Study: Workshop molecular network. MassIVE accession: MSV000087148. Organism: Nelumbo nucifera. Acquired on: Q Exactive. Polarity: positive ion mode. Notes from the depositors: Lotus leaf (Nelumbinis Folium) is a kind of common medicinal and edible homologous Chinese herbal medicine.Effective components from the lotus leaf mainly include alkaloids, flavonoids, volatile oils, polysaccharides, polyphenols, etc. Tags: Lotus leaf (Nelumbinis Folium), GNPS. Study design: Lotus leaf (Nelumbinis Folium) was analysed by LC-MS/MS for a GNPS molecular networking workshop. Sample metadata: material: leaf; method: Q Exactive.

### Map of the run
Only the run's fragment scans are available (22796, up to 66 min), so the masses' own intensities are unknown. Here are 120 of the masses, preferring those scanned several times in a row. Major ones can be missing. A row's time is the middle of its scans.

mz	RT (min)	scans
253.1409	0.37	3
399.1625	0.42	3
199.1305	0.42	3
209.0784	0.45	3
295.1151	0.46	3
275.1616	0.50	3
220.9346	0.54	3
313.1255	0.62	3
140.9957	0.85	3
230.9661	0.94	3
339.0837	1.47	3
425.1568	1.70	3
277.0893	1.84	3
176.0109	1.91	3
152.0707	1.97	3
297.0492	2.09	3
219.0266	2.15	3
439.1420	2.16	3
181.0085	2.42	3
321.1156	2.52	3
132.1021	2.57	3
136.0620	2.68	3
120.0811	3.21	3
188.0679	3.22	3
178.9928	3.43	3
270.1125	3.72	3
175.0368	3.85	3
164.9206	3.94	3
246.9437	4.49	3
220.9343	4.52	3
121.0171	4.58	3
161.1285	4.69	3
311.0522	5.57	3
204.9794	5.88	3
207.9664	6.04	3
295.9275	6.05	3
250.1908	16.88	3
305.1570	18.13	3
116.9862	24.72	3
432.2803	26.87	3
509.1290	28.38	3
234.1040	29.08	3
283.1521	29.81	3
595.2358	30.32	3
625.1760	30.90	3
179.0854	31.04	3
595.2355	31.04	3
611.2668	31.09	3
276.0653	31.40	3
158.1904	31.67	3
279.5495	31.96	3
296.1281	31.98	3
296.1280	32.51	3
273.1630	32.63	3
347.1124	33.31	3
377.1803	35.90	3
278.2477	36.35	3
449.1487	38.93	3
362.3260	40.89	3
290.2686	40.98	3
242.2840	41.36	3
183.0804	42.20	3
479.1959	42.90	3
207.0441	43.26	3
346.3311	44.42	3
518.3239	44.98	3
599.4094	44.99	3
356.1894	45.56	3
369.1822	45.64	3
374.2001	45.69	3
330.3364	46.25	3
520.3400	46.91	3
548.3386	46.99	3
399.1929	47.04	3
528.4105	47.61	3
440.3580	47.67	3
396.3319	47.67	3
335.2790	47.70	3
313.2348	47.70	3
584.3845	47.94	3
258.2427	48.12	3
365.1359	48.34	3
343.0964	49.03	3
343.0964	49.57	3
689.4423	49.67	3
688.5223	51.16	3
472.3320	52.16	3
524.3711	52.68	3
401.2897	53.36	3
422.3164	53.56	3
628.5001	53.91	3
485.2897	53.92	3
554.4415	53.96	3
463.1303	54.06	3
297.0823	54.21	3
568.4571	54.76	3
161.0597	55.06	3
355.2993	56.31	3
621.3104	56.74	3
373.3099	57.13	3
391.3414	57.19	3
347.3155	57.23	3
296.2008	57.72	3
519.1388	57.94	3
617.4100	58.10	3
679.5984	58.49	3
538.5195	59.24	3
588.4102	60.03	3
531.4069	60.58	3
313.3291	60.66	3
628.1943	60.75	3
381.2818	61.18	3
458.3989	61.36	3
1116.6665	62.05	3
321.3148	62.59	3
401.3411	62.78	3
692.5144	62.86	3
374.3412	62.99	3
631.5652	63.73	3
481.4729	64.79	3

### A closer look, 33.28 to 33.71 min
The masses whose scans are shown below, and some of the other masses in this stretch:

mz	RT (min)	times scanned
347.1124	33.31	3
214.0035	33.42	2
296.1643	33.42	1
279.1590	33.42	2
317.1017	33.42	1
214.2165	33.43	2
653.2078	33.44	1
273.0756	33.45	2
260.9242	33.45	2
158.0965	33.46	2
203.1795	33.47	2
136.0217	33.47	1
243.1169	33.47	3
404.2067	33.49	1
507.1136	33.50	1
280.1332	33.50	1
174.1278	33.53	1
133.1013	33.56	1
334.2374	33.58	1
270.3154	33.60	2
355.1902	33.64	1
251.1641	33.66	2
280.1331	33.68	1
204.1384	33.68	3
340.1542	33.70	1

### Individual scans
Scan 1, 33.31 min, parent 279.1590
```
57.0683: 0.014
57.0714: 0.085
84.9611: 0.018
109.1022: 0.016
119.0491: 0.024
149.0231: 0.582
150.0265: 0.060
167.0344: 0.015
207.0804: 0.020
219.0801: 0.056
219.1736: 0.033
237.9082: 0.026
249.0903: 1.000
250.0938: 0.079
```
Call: C16H23O4+; most likely C16H22O4 as [M+H]+. No structure assigned. Some main peaks are unassigned, so the spectrum may be mixed.

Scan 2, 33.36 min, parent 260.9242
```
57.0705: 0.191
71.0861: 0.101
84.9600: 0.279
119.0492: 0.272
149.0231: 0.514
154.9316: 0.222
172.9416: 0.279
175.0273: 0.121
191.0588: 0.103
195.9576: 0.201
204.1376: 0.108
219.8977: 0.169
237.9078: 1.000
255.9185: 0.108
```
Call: Reads as inorganic or metal-containing ion.

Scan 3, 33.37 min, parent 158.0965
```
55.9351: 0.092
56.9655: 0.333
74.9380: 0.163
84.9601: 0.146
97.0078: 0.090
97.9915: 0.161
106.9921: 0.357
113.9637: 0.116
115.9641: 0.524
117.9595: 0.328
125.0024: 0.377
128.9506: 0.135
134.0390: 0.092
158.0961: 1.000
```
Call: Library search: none. No confident formula.

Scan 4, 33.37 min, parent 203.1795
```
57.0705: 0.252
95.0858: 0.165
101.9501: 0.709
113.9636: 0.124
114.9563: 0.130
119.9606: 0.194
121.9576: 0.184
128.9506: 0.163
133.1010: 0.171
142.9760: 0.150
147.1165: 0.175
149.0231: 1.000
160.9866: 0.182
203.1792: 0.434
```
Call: Tentative composition C15H23+. Some main peaks are unassigned, so the spectrum may be mixed.

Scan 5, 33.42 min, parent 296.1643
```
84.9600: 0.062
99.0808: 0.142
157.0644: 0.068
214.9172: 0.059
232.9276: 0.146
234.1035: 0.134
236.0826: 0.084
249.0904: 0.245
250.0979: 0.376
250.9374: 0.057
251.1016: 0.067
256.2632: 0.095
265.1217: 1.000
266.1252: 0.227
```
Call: The ion is C19H22NO2+.
Assigned peaks: 265.1217 = C18H17O2+; 234.1035 = C17H14O+•; 157.0644 = C11H9O+; 99.0808 = C6H11O+

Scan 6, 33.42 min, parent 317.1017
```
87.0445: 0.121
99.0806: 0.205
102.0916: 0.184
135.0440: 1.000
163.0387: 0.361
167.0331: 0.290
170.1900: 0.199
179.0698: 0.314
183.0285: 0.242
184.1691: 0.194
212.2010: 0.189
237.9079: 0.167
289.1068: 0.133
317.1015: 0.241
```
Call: The ion is C17H17O6+.
Assigned peaks: 317.1015 = C17H17O6+ (precursor); 289.1068 = C16H17O5+; 183.0285 = C8H7O5+; 179.0698 = C10H11O3+; 167.0331 = C8H7O4+; 163.0387 = C9H7O3+; 135.0440 = C8H7O2+; 99.0806 = C6H11O+; 87.0445 = C4H7O2+
Possible structures for C17H16O6 [M+H]+ (probability): violanone, COc1ccc(C2COc3cc(O)ccc3C2=O)c(OC)c1O 15%; COc1cc(OC)c(C2COc3cc(O)ccc3C2=O)cc1O 3%; none of these 82%

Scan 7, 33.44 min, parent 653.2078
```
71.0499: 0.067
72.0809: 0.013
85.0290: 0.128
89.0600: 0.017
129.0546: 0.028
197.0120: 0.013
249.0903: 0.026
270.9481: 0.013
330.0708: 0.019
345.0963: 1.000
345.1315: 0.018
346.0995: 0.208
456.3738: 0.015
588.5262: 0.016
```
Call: [M+H]+ of C30H36O16; a weak lead is 3',4',5'-Trimethoxytricetin 7-[rhamnosyl-(1->6)-glucoside], COc1cc(-c2cc(=O)c3c(O)cc(OC4OC(COC5OC(C)C(O)C(O)C5O)C(O)C(O)C4O)cc3o2)cc(OC)c1OC or something close to it. Likely class: Flavonoids.
Assigned peaks: 345.0963 = C18H17O7+; 85.0290 = C4H5O2+; 71.0499 = C4H7O+

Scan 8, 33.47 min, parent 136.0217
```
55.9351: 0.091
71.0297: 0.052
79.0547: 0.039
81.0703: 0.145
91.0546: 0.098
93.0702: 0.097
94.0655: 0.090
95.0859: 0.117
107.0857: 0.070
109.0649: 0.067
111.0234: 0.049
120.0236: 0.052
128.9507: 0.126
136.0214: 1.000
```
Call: Tentative composition C7H6NS+. The call may need more than this one scan.

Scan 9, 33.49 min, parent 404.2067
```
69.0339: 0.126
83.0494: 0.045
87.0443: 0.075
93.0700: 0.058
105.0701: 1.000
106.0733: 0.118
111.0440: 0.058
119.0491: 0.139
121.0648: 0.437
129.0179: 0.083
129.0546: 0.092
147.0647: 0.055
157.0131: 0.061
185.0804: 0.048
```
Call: C22H30NO6+; most likely C22H26O6 as [M+NH4]+. No structure assigned.
Assigned peaks: 185.0804 = C9H13O4+; 157.0131 = C6H5O5+; 147.0647 = C6H11O4+; 129.0546 = C6H9O3+; 129.0179 = C5H5O4+; 121.0648 = C8H9O+; 119.0491 = C8H7O+; 111.0440 = C6H7O2+; 105.0701 = C8H9+; 93.0700 = C7H9+; 87.0443 = C4H7O2+; 83.0494 = C5H7O+; 69.0339 = C4H5O+
Possible structures for C22H26O6 [M+NH4]+ (probability): Cc1ccc(C2OC3COC(c4ccc(C)cc4)OC3C(C(O)CO)O2)cc1 47%; Cc1ccc(C2OCC(C(O)C(O)C3COC(c4ccc(C)cc4)O3)O2)cc1 9%; Cc1ccccc1C1OC2COC(c3ccccc3C)OC2C(C(O)CO)O1 4%; Cc1ccc(C2OCC(C3OC(c4ccc(C)cc4)OC3C(O)CO)O2)cc1 3%; none of these 37%

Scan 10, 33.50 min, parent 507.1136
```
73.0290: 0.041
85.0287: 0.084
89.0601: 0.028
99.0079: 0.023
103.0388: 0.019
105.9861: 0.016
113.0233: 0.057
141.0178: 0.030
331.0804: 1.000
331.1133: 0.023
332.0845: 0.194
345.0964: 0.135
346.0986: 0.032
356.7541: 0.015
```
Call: Tentative composition C23H23O13+.

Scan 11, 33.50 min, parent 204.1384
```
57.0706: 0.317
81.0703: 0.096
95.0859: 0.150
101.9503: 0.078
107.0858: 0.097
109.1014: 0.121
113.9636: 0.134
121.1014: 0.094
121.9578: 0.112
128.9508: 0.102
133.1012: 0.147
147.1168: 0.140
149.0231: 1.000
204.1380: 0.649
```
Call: Tentative composition C13H18NO+.

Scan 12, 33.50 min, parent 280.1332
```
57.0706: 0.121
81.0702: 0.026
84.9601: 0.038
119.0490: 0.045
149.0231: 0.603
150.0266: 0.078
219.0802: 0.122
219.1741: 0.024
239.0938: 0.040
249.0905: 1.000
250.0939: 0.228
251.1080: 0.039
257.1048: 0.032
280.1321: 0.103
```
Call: The ion is C18H18NO2+.
Assigned peaks: 249.0905 = C17H13O2+; 219.0802 = C16H11O+; 119.0490 = C8H7O+; 57.0706 = C4H9+

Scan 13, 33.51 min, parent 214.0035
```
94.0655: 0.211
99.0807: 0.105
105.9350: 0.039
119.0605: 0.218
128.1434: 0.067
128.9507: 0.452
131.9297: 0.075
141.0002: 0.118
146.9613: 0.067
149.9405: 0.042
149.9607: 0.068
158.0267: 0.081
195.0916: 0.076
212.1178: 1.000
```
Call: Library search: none. No confident formula.

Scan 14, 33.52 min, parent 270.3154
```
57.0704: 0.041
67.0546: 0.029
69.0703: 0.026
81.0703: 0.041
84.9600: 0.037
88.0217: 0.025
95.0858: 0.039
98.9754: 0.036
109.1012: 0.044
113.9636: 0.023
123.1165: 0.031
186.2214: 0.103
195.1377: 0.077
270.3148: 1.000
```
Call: The ion is C18H40N+.

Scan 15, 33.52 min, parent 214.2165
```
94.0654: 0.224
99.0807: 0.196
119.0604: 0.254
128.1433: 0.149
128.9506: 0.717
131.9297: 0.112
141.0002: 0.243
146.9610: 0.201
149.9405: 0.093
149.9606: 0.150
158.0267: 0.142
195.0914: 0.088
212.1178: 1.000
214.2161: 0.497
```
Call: Tentative composition C13H28NO+. Some main peaks are unassigned, so the spectrum may be mixed.

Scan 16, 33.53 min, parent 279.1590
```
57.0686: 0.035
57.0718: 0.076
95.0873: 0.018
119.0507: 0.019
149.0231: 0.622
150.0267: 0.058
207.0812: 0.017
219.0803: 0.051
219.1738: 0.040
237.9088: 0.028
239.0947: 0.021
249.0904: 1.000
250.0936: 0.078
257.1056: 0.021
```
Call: C16H23O4+; most likely C16H22O4 as [M+H]+. No structure assigned. Some main peaks are unassigned, so the spectrum may be mixed.

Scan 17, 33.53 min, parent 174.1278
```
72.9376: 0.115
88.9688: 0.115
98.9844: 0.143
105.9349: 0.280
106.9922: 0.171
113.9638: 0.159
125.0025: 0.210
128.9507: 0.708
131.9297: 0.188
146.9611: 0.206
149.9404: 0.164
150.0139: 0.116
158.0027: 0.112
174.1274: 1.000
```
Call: Tentative composition C12H16N+. The call may need more than this one scan. Some main peaks are unassigned, so the spectrum may be mixed.

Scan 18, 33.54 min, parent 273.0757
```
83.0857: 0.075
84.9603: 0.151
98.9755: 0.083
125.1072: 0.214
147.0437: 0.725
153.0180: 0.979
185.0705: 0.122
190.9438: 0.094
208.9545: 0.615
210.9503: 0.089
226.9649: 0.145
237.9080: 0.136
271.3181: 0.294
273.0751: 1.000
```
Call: C15H13O5+; most likely C15H12O5 as [M+H]+. No structure assigned.
Assigned peaks: 273.0751 = C15H13O5+ (precursor); 153.0180 = C7H5O4+; 147.0437 = C9H7O2+
Possible structures for C15H12O5 [M+H]+ (probability): Naringenin chalcone, O=C(C=Cc1ccc(O)cc1)c1c(O)cc(O)cc1O 9%; naringenin, O=C1CC(c2ccc(O)cc2)Oc2cc(O)cc(O)c21 8%; none of these 83%

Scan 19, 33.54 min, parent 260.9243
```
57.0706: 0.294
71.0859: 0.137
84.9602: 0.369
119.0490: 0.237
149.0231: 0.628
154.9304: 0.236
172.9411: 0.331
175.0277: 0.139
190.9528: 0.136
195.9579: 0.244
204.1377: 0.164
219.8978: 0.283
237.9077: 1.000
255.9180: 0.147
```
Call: Reads as inorganic or metal-containing ion. This scan alone may not settle the call.

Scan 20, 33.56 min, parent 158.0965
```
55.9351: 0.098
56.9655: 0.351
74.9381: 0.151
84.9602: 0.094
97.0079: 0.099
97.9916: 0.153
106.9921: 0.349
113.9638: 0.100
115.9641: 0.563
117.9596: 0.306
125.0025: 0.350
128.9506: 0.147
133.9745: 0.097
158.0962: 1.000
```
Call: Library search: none. No confident formula.

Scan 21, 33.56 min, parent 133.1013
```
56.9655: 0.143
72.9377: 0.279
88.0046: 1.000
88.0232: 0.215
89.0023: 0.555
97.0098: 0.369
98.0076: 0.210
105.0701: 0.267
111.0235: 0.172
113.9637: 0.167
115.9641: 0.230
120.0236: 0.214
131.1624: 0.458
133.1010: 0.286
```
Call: Tentative composition C10H13+. May be an in-source fragment. Some main peaks are unassigned, so the spectrum may be mixed.

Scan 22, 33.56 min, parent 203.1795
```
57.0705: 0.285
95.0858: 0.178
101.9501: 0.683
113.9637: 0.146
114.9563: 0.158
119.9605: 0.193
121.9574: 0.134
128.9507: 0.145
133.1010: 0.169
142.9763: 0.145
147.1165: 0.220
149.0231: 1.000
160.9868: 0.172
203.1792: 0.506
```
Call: Tentative composition C15H23+. Some main peaks are unassigned, so the spectrum may be mixed.

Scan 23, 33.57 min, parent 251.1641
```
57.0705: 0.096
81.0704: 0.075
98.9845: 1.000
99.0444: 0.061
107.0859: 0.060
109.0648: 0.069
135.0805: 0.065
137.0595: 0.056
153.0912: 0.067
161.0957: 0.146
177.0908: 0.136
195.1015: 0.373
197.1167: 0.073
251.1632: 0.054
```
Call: C15H23O3+; most likely C15H22O3 as [M+H]+. No structure assigned. Some main peaks are unassigned, so the spectrum may be mixed.

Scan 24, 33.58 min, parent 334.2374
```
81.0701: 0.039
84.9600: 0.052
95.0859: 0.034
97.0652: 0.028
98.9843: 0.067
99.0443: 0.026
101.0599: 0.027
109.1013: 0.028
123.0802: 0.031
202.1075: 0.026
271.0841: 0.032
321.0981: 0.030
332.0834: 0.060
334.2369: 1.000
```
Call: Tentative composition C20H32NO3+.

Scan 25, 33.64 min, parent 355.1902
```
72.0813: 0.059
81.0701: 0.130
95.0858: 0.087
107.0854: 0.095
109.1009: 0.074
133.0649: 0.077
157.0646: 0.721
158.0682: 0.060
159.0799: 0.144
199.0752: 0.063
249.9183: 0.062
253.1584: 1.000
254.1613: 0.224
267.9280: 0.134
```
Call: C22H27O4+; most likely C22H26O4 as [M+H]+. No structure assigned. Likely class: Steroids and steroid derivatives.
Assigned peaks: 253.1584 = C18H21O+; 199.0752 = C13H11O2+; 159.0799 = C11H11O+; 157.0646 = C11H9O+; 133.0649 = C9H9O+; 109.1009 = C8H13+; 107.0854 = C8H11+; 95.0858 = C7H11+; 81.0701 = C6H9+
Possible structures for C22H26O4 [M+H]+ (probability): CC(=O)Oc1ccc2c(c1)CCC1C2=CCC2(C)C(OC(C)=O)CCC12 22%; none of these 78%

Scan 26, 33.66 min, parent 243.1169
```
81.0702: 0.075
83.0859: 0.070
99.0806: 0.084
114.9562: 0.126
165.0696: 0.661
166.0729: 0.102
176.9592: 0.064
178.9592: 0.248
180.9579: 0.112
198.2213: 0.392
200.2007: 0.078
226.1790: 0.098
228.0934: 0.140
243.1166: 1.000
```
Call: Tentative composition C19H15+.

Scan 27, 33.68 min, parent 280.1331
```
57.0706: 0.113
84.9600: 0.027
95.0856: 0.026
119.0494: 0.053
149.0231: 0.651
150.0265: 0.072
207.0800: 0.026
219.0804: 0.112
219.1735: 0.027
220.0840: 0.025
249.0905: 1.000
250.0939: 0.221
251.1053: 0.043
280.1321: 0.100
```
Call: The ion is C18H18NO2+. Likely class: Aporphines.
Assigned peaks: 280.1321 = C18H18NO2+ (precursor); 249.0905 = C17H13O2+; 219.0804 = C16H11O+; 119.0494 = C8H7O+; 57.0706 = C4H9+

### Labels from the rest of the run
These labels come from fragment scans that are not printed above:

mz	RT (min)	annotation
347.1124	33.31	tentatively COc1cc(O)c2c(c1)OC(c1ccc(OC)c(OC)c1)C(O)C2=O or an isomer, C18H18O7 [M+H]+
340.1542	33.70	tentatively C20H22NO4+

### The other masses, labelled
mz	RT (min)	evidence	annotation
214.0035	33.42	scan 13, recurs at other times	no label (perhaps background, or a peak's tail)
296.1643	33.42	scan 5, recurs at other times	C19H22NO2+ (perhaps background, or a peak's tail)
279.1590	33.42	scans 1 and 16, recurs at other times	probably C16H22O4 [M+H]+ (the spectrum may be mixed) (perhaps background, or a peak's tail)
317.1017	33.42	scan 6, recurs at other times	C17H17O6+ (perhaps background, or a peak's tail)
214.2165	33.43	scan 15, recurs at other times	tentatively C13H28NO+ (the spectrum may be mixed) (perhaps background, or a peak's tail)
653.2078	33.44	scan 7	tentatively 3',4',5'-Trimethoxytricetin 7-[rhamnosyl-(1->6)-glucoside] or an isomer, C30H36O16 [M+H]+
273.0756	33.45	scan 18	probably C15H12O5 [M+H]+
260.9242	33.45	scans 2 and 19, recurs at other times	probably an inorganic or metal-containing ion (perhaps background, or a peak's tail)
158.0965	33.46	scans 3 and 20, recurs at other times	no label (perhaps background, or a peak's tail)
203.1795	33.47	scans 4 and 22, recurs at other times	tentatively C15H23+ (the spectrum may be mixed) (perhaps background, or a peak's tail)
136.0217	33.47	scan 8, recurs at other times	tentatively C7H6NS+ (perhaps background, or a peak's tail)
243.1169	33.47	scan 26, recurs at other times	tentatively C19H15+ (perhaps background, or a peak's tail)
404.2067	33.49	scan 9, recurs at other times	probably C22H26O6 [M+NH4]+ (perhaps background, or a peak's tail)
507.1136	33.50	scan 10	tentatively C23H23O13+
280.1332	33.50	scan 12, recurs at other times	C18H18NO2+ (perhaps background, or a peak's tail)
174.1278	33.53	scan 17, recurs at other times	tentatively C12H16N+ (the spectrum may be mixed) (perhaps background, or a peak's tail)
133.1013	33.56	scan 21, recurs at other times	tentatively C10H13+ (the spectrum may be mixed) (perhaps background, or a peak's tail)
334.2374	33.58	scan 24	tentatively C20H32NO3+
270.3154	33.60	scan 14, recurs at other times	probably C18H40N+ (perhaps background, or a peak's tail)
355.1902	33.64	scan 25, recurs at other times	probably C22H26O4 [M+H]+ (perhaps background, or a peak's tail)
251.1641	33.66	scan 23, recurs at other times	probably C15H22O3 [M+H]+ (the spectrum may be mixed) (perhaps background, or a peak's tail)
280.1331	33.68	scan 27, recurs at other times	C18H18NO2+ (perhaps background, or a peak's tail)
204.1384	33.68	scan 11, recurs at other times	tentatively C13H18NO+ (perhaps background, or a peak's tail)